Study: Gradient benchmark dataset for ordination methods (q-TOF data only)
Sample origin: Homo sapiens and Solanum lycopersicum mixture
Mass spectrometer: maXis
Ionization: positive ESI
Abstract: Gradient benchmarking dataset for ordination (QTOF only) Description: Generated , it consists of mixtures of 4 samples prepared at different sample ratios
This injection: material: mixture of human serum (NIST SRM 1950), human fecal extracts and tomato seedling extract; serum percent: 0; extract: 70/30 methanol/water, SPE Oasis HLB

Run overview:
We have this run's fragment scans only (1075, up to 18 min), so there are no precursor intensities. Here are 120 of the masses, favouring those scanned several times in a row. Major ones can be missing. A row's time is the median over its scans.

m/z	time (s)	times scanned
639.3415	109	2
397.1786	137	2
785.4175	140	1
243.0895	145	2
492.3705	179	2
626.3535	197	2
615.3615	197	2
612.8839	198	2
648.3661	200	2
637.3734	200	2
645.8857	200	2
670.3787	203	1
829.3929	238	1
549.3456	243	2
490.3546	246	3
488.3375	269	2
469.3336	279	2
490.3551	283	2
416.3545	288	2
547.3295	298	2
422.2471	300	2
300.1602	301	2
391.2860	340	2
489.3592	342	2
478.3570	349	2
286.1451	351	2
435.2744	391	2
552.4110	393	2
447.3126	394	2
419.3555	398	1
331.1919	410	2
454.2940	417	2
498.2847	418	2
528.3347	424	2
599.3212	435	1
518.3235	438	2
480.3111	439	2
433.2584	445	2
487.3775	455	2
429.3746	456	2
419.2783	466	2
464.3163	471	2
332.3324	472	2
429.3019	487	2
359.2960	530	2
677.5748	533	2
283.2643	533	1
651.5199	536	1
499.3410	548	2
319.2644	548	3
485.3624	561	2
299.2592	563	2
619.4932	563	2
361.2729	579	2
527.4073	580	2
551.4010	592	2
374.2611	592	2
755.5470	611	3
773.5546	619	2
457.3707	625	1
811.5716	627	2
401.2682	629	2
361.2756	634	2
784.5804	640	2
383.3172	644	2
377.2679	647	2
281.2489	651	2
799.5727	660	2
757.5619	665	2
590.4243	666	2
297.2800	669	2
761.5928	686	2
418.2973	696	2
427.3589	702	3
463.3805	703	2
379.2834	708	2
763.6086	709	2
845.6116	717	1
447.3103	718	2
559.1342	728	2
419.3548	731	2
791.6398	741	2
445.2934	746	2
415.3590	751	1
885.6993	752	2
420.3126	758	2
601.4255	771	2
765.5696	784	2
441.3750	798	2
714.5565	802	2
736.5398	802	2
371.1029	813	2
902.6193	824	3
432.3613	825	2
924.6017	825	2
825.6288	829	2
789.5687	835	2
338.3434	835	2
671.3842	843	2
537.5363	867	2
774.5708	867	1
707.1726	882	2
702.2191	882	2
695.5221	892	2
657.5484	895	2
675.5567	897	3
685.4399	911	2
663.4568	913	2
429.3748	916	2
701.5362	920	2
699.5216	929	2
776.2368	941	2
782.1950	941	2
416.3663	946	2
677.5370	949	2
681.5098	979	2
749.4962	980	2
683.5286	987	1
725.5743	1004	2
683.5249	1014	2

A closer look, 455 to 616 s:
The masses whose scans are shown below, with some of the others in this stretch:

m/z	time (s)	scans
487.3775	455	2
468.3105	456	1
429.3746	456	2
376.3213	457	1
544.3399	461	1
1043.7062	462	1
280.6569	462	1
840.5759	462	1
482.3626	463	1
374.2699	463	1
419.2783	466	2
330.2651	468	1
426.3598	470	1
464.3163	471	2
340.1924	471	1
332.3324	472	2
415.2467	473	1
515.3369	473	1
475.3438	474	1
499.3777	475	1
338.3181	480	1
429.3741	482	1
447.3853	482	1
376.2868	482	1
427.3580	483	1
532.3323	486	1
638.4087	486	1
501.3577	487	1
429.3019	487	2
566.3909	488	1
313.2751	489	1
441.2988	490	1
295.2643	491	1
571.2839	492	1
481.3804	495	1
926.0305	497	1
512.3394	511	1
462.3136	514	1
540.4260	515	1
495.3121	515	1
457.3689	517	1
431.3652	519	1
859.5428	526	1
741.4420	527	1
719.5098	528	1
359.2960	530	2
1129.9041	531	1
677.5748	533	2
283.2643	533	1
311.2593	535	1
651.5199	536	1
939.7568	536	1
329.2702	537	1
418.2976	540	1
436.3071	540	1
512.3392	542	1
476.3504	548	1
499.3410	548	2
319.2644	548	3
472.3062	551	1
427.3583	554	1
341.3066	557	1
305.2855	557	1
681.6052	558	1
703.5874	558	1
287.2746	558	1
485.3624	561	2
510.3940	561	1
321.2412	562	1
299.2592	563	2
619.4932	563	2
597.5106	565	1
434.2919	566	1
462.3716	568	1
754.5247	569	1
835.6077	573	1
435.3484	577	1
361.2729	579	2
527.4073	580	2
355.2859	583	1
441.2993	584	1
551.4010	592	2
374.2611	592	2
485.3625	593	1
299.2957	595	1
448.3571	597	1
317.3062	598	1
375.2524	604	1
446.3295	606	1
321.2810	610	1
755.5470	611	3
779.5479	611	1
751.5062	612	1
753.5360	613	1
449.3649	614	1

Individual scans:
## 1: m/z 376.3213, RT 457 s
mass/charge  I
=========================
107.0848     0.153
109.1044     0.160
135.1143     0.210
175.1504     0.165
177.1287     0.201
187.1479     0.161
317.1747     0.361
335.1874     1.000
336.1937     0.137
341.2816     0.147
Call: Composition C24H42NO2+; not identified further. A better scan would help confirm this. Some main peaks are unassigned, so the spectrum may be mixed.

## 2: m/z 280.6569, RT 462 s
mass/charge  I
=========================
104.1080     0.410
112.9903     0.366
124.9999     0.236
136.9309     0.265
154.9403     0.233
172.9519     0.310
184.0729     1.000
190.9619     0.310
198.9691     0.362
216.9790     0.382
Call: Likely inorganic or metal-containing ion. A better scan would help confirm this.

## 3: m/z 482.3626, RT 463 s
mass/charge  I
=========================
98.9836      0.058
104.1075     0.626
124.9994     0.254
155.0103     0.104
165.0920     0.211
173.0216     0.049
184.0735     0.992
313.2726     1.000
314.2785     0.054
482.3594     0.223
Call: Composition C24H53NO6P+; not identified further.
Assigned peaks: 482.3594 C24H53NO6P+ precursor | 184.0735 C5H15NO4P+ | 173.0216 C3H10O6P+ | 165.0920 C10H13O2+ | 155.0103 C3H8O5P+ | 124.9994 C2H6O4P+ | 104.1075 C5H14NO+ | 98.9836 H4O4P+

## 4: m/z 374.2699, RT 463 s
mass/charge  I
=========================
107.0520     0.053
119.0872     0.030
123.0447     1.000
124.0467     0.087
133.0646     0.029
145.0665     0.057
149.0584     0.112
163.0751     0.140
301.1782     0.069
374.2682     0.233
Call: Tentative composition C23H36NO3+. A better scan would help confirm this.
Assigned peaks: 374.2682 C23H36NO3+ precursor | 163.0751 C10H11O2+ | 123.0447 C7H7O2+

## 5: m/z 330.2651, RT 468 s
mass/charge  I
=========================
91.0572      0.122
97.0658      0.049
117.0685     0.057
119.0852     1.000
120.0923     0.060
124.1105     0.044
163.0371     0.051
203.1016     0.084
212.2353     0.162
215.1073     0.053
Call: Candidate ion formulas, none certain: C18H36NO4+ 0.10. Low-mass fragments fit 119.0852 C9H11+.

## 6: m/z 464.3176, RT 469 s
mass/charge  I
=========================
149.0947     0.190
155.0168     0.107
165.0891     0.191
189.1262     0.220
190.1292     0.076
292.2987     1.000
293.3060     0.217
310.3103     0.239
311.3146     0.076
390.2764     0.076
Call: Composition C23H47NO6P+; not identified further. A better scan would help confirm this.

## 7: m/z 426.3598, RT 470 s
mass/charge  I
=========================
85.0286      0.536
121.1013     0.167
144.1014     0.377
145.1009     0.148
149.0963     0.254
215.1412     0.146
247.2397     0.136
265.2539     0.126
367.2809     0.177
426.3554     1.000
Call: Tentative composition C25H48NO4+.
Assigned peaks: 426.3554 C25H48NO4+ precursor | 149.0963 C10H13O+ | 145.1009 C11H13+ | 144.1014 C7H14NO2+ | 121.1013 C9H13+ | 85.0286 C4H5O2+

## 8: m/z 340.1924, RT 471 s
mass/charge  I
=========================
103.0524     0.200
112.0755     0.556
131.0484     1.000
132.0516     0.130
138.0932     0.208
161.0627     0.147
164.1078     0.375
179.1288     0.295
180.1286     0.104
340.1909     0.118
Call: Composition C21H26NO3+; not identified further. A better scan would help confirm this.
Assigned peaks: 340.1909 C21H26NO3+ precursor | 164.1078 C10H14NO+ | 131.0484 C9H7O+ | 112.0755 C6H10NO+

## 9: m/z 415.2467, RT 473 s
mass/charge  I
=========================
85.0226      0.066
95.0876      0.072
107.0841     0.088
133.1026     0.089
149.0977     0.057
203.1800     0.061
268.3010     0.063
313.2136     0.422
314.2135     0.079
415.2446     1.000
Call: Tentative composition C23H36NaO5+.
Assigned peaks: 415.2446 C23H36NaO5+ precursor | 313.2136 C19H30NaO2+ | 203.1800 C15H23+

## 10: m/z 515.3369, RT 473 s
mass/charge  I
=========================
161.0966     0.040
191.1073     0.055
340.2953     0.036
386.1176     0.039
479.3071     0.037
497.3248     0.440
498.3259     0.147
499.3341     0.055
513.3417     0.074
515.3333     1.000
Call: Tentative composition C29H48NaO6+. Class: Steroids and steroid derivatives.
Assigned peaks: 515.3333 C29H48NaO6+ precursor | 497.3248 C29H46NaO5+ (loss of H2O) | 191.1073 C12H15O2+ | 161.0966 C11H13O+

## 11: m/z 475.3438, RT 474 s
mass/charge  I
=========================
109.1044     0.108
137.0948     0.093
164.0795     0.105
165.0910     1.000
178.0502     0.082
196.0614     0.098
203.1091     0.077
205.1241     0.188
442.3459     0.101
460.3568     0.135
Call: Tentative composition C29H47O5+.
Assigned peaks: 165.0910 C10H13O2+

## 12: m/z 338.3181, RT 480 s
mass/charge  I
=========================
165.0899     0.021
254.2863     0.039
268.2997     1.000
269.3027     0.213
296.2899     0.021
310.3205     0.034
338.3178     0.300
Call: Candidate ion formulas, none certain: C20H40N3O+ 0.26.

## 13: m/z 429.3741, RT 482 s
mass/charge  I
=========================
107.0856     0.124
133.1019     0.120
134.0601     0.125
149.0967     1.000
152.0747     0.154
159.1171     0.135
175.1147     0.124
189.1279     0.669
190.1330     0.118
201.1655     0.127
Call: Composition C29H49O2+; not identified further. A better scan would help confirm this.
Assigned peaks: 189.1279 C13H17O+ | 159.1171 C12H15+ | 149.0967 C10H13O+ | 133.1019 C10H13+ | 107.0856 C8H11+

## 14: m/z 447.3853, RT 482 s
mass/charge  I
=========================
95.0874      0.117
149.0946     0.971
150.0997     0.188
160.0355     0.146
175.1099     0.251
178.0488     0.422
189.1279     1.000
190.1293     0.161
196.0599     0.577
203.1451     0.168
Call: Tentative composition C29H51O3+. Some main peaks are unassigned, so the spectrum may be mixed.

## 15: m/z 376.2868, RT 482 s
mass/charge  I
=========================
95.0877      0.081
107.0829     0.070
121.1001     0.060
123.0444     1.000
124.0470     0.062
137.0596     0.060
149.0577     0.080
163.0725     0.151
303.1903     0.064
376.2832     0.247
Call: Candidate ion formulas, none certain: C23H38NO3+ 0.24. Low-mass fragments fit 123.0444 C7H7O2+.

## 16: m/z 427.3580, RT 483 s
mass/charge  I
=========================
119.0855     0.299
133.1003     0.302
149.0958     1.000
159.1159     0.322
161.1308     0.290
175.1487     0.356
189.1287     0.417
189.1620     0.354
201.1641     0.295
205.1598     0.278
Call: Likely formula C29H46O2 ([M+H]+, ion C29H47O2+). A better scan would help confirm this.
Structure candidates for C29H46O2 [M+H]+, most likely first: Cholesta-3,5-dien-3-ol acetate, CC(=O)OC1=CC2=CCC3C(CCC4(C)C(C(C)CCCC(C)C)CCC34)C2(C)CC1 19% | CC(=O)OC1CCC2(C)C(=CCC3C2CCC2(C)C(C(C)C=CCC(C)C)CCC32)C1 6% | something else 75%
Assigned peaks: 201.1641 C15H21+ | 175.1487 C13H19+ | 159.1159 C12H15+ | 149.0958 C10H13O+ | 133.1003 C10H13+ | 119.0855 C9H11+

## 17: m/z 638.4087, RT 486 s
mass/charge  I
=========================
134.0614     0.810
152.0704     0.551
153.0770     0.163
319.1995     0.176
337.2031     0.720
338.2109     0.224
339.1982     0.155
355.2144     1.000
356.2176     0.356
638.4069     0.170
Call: Tentative composition C38H56NO7+. A better scan would help confirm this.
Structure candidates for C38H55NO7 [M+H]+, most likely first: CNc1ccccc1C(=O)OC1CC2(C)C(O)CC3(C)C(C(=O)CC4C5(C)CCC(O)C(C)(CO)C5CCC43C)C2CC1(C)C=O 11% | CNc1ccccc1C(=O)OC1CC2(C)C(O)CC3(C)C4(C)CCC5C(C)(CO)C(O)CCC5(C)C4CC4OC43C2CC1(C)C=O 7% | something else 82%
Assigned peaks: 638.4069 C38H56NO7+ precursor | 355.2144 C22H29NO3+• | 339.1982 C25H25N+• | 338.2109 C22H28NO2+ | 337.2031 C22H27NO2+• | 152.0704 C8H10NO2+

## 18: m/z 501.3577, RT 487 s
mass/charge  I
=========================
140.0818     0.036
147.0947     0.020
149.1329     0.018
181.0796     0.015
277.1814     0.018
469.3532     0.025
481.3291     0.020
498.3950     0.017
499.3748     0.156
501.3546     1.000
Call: Tentative composition C29H50NaO5+. Another ion of the same compound would help confirm this.

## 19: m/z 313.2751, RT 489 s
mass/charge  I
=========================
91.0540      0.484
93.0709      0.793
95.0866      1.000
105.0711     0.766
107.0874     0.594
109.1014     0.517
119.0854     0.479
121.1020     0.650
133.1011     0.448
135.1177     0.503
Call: Composition C19H37O3+; not identified further. A better scan would help confirm this.

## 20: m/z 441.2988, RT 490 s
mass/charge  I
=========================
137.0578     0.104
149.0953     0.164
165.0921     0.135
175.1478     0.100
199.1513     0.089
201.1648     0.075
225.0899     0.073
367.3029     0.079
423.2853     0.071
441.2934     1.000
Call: Mass differences fit H2O to 423.2853.

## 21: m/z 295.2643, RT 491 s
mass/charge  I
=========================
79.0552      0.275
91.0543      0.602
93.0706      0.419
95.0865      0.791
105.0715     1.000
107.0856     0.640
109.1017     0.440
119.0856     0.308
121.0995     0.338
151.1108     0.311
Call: Tentative composition C19H35O2+. Another ion of the same compound would help confirm this.
Assigned peaks: 151.1108 C10H15O+ | 119.0856 C9H11+ | 109.1017 C8H13+ | 107.0856 C8H11+ | 95.0865 C7H11+ | 93.0706 C7H9+ | 91.0543 C7H7+ | 79.0552 C6H7+

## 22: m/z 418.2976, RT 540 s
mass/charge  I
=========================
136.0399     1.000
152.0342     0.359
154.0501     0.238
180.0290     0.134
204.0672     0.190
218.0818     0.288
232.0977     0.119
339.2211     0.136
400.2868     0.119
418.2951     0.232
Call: Likely formula C25H39NO4 ([M+H]+, ion C25H40NO4+).
Assigned peaks: 418.2951 C25H40NO4+ precursor | 232.0977 C13H14NO3+ | 218.0818 C12H12NO3+ | 180.0290 C8H6NO4+ | 154.0501 C7H8NO3+ | 152.0342 C7H6NO3+ | 136.0399 C7H6NO2+

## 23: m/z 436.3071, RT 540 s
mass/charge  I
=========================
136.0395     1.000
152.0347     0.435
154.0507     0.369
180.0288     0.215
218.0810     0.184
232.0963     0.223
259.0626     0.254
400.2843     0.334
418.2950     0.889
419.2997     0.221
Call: Composition C25H42NO5+; not identified further. Class: Benzene and substituted derivatives.
Assigned peaks: 418.2950 C25H40NO4+ (loss of H2O) | 400.2843 C25H38NO3+ (loss of 2 H2O) | 232.0963 C13H14NO3+ | 218.0810 C12H12NO3+ | 180.0288 C8H6NO4+ | 154.0507 C7H8NO3+ | 152.0347 C7H6NO3+ | 136.0395 C7H6NO2+

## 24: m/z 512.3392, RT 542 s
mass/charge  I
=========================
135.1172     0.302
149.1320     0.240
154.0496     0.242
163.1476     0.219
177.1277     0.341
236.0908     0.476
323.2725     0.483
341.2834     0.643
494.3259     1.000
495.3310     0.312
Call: Likely formula C31H45NO5 ([M+H]+, ion C31H46NO5+).
Structure candidates for C31H45NO5 [M+H]+, most likely first: CC(CCC(=O)Nc1ccc(O)c(C(=O)O)c1)C1CCC2C3CCC4CC(O)CCC4(C)C3CCC12C (in silico) 20% | CC(CCC(=O)Nc1ccc(O)c(C(=O)O)c1)C1CCC2C3C(O)CC4CCCCC4(C)C3CCC12C 5% | something else 75%
Assigned peaks: 494.3259 C31H44NO4+ (loss of H2O) | 341.2834 C24H37O+ | 323.2725 C24H35+ | 177.1277 C12H17O+ | 163.1476 C12H19+ | 154.0496 C7H8NO3+ | 149.1320 C11H17+ | 135.1172 C10H15+

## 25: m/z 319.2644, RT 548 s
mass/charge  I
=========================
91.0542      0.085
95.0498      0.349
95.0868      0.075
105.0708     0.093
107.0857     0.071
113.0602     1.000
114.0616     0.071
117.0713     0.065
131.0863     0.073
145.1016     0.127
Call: Composition C21H35O2+; not identified further.
Assigned peaks: 145.1016 C11H13+ | 131.0863 C10H11+ | 113.0602 C6H9O2+ | 107.0857 C8H11+ | 105.0708 C8H9+ | 95.0498 C6H7O+ | 91.0542 C7H7+

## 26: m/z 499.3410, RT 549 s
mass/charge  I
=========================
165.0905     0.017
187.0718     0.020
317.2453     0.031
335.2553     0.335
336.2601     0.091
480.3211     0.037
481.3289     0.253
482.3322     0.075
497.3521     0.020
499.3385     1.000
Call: Likely formula C29H48O5 ([M+Na]+, ion C29H48NaO5+).
Structure candidates for C29H48O5 [M+Na]+, most likely first: CC1=C(C)C(=O)C(CCC(C)(O)CCCC(C)CCCC(C)CCCC(C)C(=O)O)=C(C)C1=O 20% | Cc1c(C)c2c(c(C)c1O)CCC(C)(CCCC(C)CCCC(C)(O)CCCC(C)C(=O)O)O2 (in silico) 14% | something else 66%
Assigned peaks: 499.3385 C29H48NaO5+ precursor | 481.3289 C29H46NaO4+ (loss of H2O) | 335.2553 C19H36NaO3+ | 317.2453 C19H34NaO2+ | 165.0905 C10H13O2+

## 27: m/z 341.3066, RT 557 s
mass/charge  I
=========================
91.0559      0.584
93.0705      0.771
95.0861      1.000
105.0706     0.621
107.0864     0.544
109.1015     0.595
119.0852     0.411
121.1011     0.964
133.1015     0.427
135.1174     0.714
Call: Likely formula C21H40O3 ([M+H]+, ion C21H41O3+).
Assigned peaks: 135.1174 C10H15+ | 133.1015 C10H13+ | 121.1011 C9H13+ | 119.0852 C9H11+ | 109.1015 C8H13+ | 107.0864 C8H11+ | 105.0706 C8H9+ | 95.0861 C7H11+ | 93.0705 C7H9+

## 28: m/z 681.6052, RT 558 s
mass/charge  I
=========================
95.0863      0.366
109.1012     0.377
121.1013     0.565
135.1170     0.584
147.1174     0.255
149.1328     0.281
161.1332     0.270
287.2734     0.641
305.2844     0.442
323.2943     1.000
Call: Comes out with scan 27, and the two masses fit one molecule, C21H40O3, as [M+H]+ there and [2M+H]+ here. The ion is then C42H81O6+.
Assigned peaks: 323.2943 C21H39O2+ | 305.2844 C21H37O+ | 287.2734 C21H35+ | 161.1332 C12H17+ | 149.1328 C11H17+ | 147.1174 C11H15+ | 135.1170 C10H15+ | 121.1013 C9H13+ | 109.1012 C8H13+ | 95.0863 C7H11+

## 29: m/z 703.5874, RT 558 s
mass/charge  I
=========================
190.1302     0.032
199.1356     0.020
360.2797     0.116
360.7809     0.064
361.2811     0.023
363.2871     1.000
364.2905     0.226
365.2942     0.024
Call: Elutes with scan 27, and the two masses fit one molecule, C21H40O3, as [M+H]+ there and [2M+Na]+ here. That would make the ion C42H80NaO6+.
Assigned peaks: 363.2871 C21H40NaO3+

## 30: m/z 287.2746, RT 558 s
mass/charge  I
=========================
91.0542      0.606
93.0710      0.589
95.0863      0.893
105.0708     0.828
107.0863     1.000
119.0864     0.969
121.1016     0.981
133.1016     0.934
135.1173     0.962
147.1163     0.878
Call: Composition C21H35+; not identified further.
Assigned peaks: 147.1163 C11H15+ | 135.1173 C10H15+ | 133.1016 C10H13+ | 121.1016 C9H13+ | 119.0864 C9H11+ | 107.0863 C8H11+ | 105.0708 C8H9+ | 95.0863 C7H11+ | 91.0542 C7H7+

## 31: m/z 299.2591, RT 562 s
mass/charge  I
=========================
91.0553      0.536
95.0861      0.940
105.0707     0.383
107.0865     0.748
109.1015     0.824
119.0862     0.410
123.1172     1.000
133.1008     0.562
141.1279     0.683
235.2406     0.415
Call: Likely formula C18H34O3 ([M+H]+, ion C18H35O3+).
Structure candidates for C18H34O3 [M+H]+, most likely first: 10-Oxooctadecanoic acid, CCCCCCCCC(=O)CCCCCCCCC(=O)O 60% | something else 40%
Assigned peaks: 141.1279 C9H17O+ | 133.1008 C10H13+ | 123.1172 C9H15+ | 119.0862 C9H11+ | 109.1015 C8H13+ | 107.0865 C8H11+ | 105.0707 C8H9+ | 95.0861 C7H11+

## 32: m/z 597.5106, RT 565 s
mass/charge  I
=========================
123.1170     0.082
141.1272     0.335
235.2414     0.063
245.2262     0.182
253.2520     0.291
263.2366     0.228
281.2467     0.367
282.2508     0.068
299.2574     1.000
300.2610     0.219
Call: Elutes with scan 31, and together they fit one molecule, C18H34O3, as [M+H]+ there and [2M+H]+ here. The ion is then C36H69O6+.
Assigned peaks: 299.2574 C18H35O3+ | 281.2467 C18H33O2+ | 263.2366 C18H31O+ | 253.2520 C17H33O+ | 245.2262 C18H29+ | 235.2414 C17H31+ | 141.1272 C9H17O+ | 123.1170 C9H15+

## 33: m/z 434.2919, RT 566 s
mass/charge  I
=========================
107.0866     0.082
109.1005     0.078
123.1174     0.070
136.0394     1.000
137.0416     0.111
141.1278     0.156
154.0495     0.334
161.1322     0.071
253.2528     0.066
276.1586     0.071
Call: Likely formula C25H39NO5 ([M+H]+, ion C25H40NO5+).
Assigned peaks: 276.1586 C16H22NO3+ | 253.2528 C17H33O+ | 161.1322 C12H17+ | 154.0495 C7H8NO3+ | 141.1278 C9H17O+ | 136.0394 C7H6NO2+ | 123.1174 C9H15+ | 109.1005 C8H13+

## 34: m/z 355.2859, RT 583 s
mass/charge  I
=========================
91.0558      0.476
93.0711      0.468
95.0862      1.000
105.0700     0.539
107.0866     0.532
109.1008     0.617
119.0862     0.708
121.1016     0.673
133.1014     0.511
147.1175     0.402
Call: Likely formula C21H38O4 ([M+H]+, ion C21H39O4+). Class: Fatty Acyls.
Assigned peaks: 147.1175 C11H15+ | 133.1014 C10H13+ | 121.1016 C9H13+ | 119.0862 C9H11+ | 109.1008 C8H13+ | 105.0700 C8H9+ | 95.0862 C7H11+

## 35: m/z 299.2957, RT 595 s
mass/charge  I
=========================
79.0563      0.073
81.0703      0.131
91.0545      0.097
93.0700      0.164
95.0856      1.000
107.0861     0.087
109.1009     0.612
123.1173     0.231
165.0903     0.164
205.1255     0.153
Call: Likely formula C19H38O2 ([M+H]+, ion C19H39O2+).
Structure candidates for C19H38O2 [M+H]+, most likely first: 10-hydroxynonadecan-2-one, CCCCCCCCCC(O)CCCCCCCC(C)=O 10% | 11-hydroxynonadecan-2-one, CCCCCCCCC(O)CCCCCCCCC(C)=O 3% | something else 87%
Assigned peaks: 123.1173 C9H15+ | 109.1009 C8H13+ | 107.0861 C8H11+ | 95.0856 C7H11+ | 93.0700 C7H9+ | 81.0703 C6H9+

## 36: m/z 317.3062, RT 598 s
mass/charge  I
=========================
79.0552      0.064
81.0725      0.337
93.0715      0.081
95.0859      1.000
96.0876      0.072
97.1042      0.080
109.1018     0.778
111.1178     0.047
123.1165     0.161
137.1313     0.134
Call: Composition C19H41O3+; not identified further. Another ion of the same compound would help confirm this.
Assigned peaks: 123.1165 C9H15+ | 111.1178 C8H15+ | 109.1018 C8H13+ | 95.0859 C7H11+ | 79.0552 C6H7+

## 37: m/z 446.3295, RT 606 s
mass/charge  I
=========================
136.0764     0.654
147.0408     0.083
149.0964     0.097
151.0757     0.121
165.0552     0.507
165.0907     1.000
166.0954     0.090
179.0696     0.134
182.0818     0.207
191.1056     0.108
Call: Composition C27H44NO4+; not identified further.
Assigned peaks: 182.0818 C9H12NO3+ | 179.0696 C10H11O3+ | 165.0907 C10H13O2+ | 165.0552 C9H9O3+ | 151.0757 C9H11O2+ | 149.0964 C10H13O+ | 136.0764 C8H10NO+

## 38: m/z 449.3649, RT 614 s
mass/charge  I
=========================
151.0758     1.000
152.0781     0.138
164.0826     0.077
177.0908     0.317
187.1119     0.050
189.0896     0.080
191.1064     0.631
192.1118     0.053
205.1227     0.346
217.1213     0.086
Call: Likely formula C28H48O4 ([M+H]+, ion C28H49O4+).
Assigned peaks: 205.1227 C13H17O2+ | 191.1064 C12H15O2+ | 187.1119 C13H15O+ | 177.0908 C11H13O2+ | 151.0758 C9H11O2+

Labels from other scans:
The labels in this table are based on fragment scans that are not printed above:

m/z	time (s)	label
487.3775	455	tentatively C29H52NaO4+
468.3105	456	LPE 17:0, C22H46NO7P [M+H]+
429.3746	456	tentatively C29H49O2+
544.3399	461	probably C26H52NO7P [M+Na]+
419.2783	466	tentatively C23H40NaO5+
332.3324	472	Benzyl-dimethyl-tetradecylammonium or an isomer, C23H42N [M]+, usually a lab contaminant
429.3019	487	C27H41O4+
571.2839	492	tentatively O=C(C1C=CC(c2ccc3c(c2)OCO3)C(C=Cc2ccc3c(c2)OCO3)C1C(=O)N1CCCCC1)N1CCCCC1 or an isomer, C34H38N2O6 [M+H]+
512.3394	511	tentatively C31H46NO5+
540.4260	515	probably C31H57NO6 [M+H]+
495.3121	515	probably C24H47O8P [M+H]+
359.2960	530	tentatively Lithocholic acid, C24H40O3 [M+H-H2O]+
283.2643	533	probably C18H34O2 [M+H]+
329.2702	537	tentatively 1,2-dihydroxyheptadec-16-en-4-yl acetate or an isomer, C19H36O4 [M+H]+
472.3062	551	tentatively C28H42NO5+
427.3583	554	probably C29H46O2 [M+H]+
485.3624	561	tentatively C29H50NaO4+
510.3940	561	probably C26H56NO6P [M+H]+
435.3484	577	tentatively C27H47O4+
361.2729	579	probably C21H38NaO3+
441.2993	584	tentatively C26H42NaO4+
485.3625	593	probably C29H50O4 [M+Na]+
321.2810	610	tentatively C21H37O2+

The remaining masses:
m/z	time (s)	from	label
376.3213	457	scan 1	probably C24H42NO2+ (the spectrum may be mixed)
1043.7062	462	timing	probably [2M+H]+ of the molecule that gives 544.3399 (C26H52NO7P)
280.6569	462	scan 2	probably an inorganic or metal-containing ion
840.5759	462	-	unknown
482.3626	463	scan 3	C24H53NO6P+
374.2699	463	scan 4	tentatively C23H36NO3+
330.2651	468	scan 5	unknown
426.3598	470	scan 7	tentatively C25H48NO4+
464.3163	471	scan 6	probably C23H47NO6P+
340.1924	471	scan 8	probably C21H26NO3+
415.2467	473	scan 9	tentatively C23H36NaO5+
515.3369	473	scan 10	tentatively C29H48NaO6+
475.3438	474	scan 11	tentatively C29H47O5+
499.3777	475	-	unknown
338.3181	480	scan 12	unknown
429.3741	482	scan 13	probably C29H49O2+
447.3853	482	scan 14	tentatively C29H51O3+ (the spectrum may be mixed)
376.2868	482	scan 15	unknown
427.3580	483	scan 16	probably C29H46O2 [M+H]+
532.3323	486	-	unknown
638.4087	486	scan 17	tentatively C38H56NO7+
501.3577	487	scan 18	tentatively C29H50NaO5+
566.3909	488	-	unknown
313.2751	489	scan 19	probably C19H37O3+
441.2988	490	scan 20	unknown
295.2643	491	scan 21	tentatively C19H35O2+
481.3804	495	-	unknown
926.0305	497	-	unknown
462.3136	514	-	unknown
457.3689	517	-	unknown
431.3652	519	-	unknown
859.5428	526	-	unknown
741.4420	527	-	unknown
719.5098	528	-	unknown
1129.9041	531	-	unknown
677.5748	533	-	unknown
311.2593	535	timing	probably [M+H-H2O]+ of the molecule that gives 329.2702 (tentatively 1,2-dihydroxyheptadec-16-en-4-yl acetate or an isomer)
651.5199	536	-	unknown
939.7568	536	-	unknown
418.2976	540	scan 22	probably C25H39NO4 [M+H]+
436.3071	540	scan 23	C25H42NO5+
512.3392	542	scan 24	probably C31H45NO5 [M+H]+
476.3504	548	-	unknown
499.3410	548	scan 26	probably C29H48O5 [M+Na]+
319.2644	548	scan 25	C21H35O2+
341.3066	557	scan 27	probably C21H40O3 [M+H]+
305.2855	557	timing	probably [M+H-2H2O]+ of the molecule that gives 341.3066 (C21H40O3)
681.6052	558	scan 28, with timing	probably [2M+H]+ of the molecule that gives 341.3066 (C21H40O3)
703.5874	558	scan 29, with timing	probably [2M+Na]+ of the molecule that gives 341.3066 (C21H40O3)
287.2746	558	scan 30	C21H35+
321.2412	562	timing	probably [M+Na]+ of the molecule that gives 299.2592 (C18H34O3)
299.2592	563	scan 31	probably C18H34O3 [M+H]+
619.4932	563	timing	probably [2M+Na]+ of the molecule that gives 299.2592 (C18H34O3)
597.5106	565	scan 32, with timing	probably [2M+H]+ of the molecule that gives 299.2592 (C18H34O3)
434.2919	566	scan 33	probably C25H39NO5 [M+H]+
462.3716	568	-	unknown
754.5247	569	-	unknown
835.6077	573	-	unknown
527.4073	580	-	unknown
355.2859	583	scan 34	probably C21H38O4 [M+H]+
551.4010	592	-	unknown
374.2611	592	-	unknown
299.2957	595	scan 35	probably C19H38O2 [M+H]+
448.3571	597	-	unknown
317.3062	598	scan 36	probably C19H41O3+
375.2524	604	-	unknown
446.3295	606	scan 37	C27H44NO4+
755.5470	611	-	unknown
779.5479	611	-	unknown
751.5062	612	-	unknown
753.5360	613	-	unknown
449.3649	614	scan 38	probably C28H48O4 [M+H]+

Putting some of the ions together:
- At 461 s, 2 masses probably come from one molecule, C26H52NO7P: 544.3399 [M+Na]+ and 1043.7062 [2M+H]+.
- At 537 s, 2 masses probably come from one molecule, tentatively 1,2-dihydroxyheptadec-16-en-4-yl acetate or an isomer (C19H36O4): 329.2702 [M+H]+ and 311.2593 [M+H-H2O]+.
- At 557 s, 4 masses probably come from one molecule, C21H40O3: 341.3066 [M+H]+, 305.2855 [M+H-2H2O]+, 681.6052 [2M+H]+ and 703.5874 [2M+Na]+.
- At 563 s, 4 masses probably come from one molecule, C18H34O3: 299.2592 [M+H]+, 321.2412 [M+Na]+, 597.5106 [2M+H]+ and 619.4932 [2M+Na]+.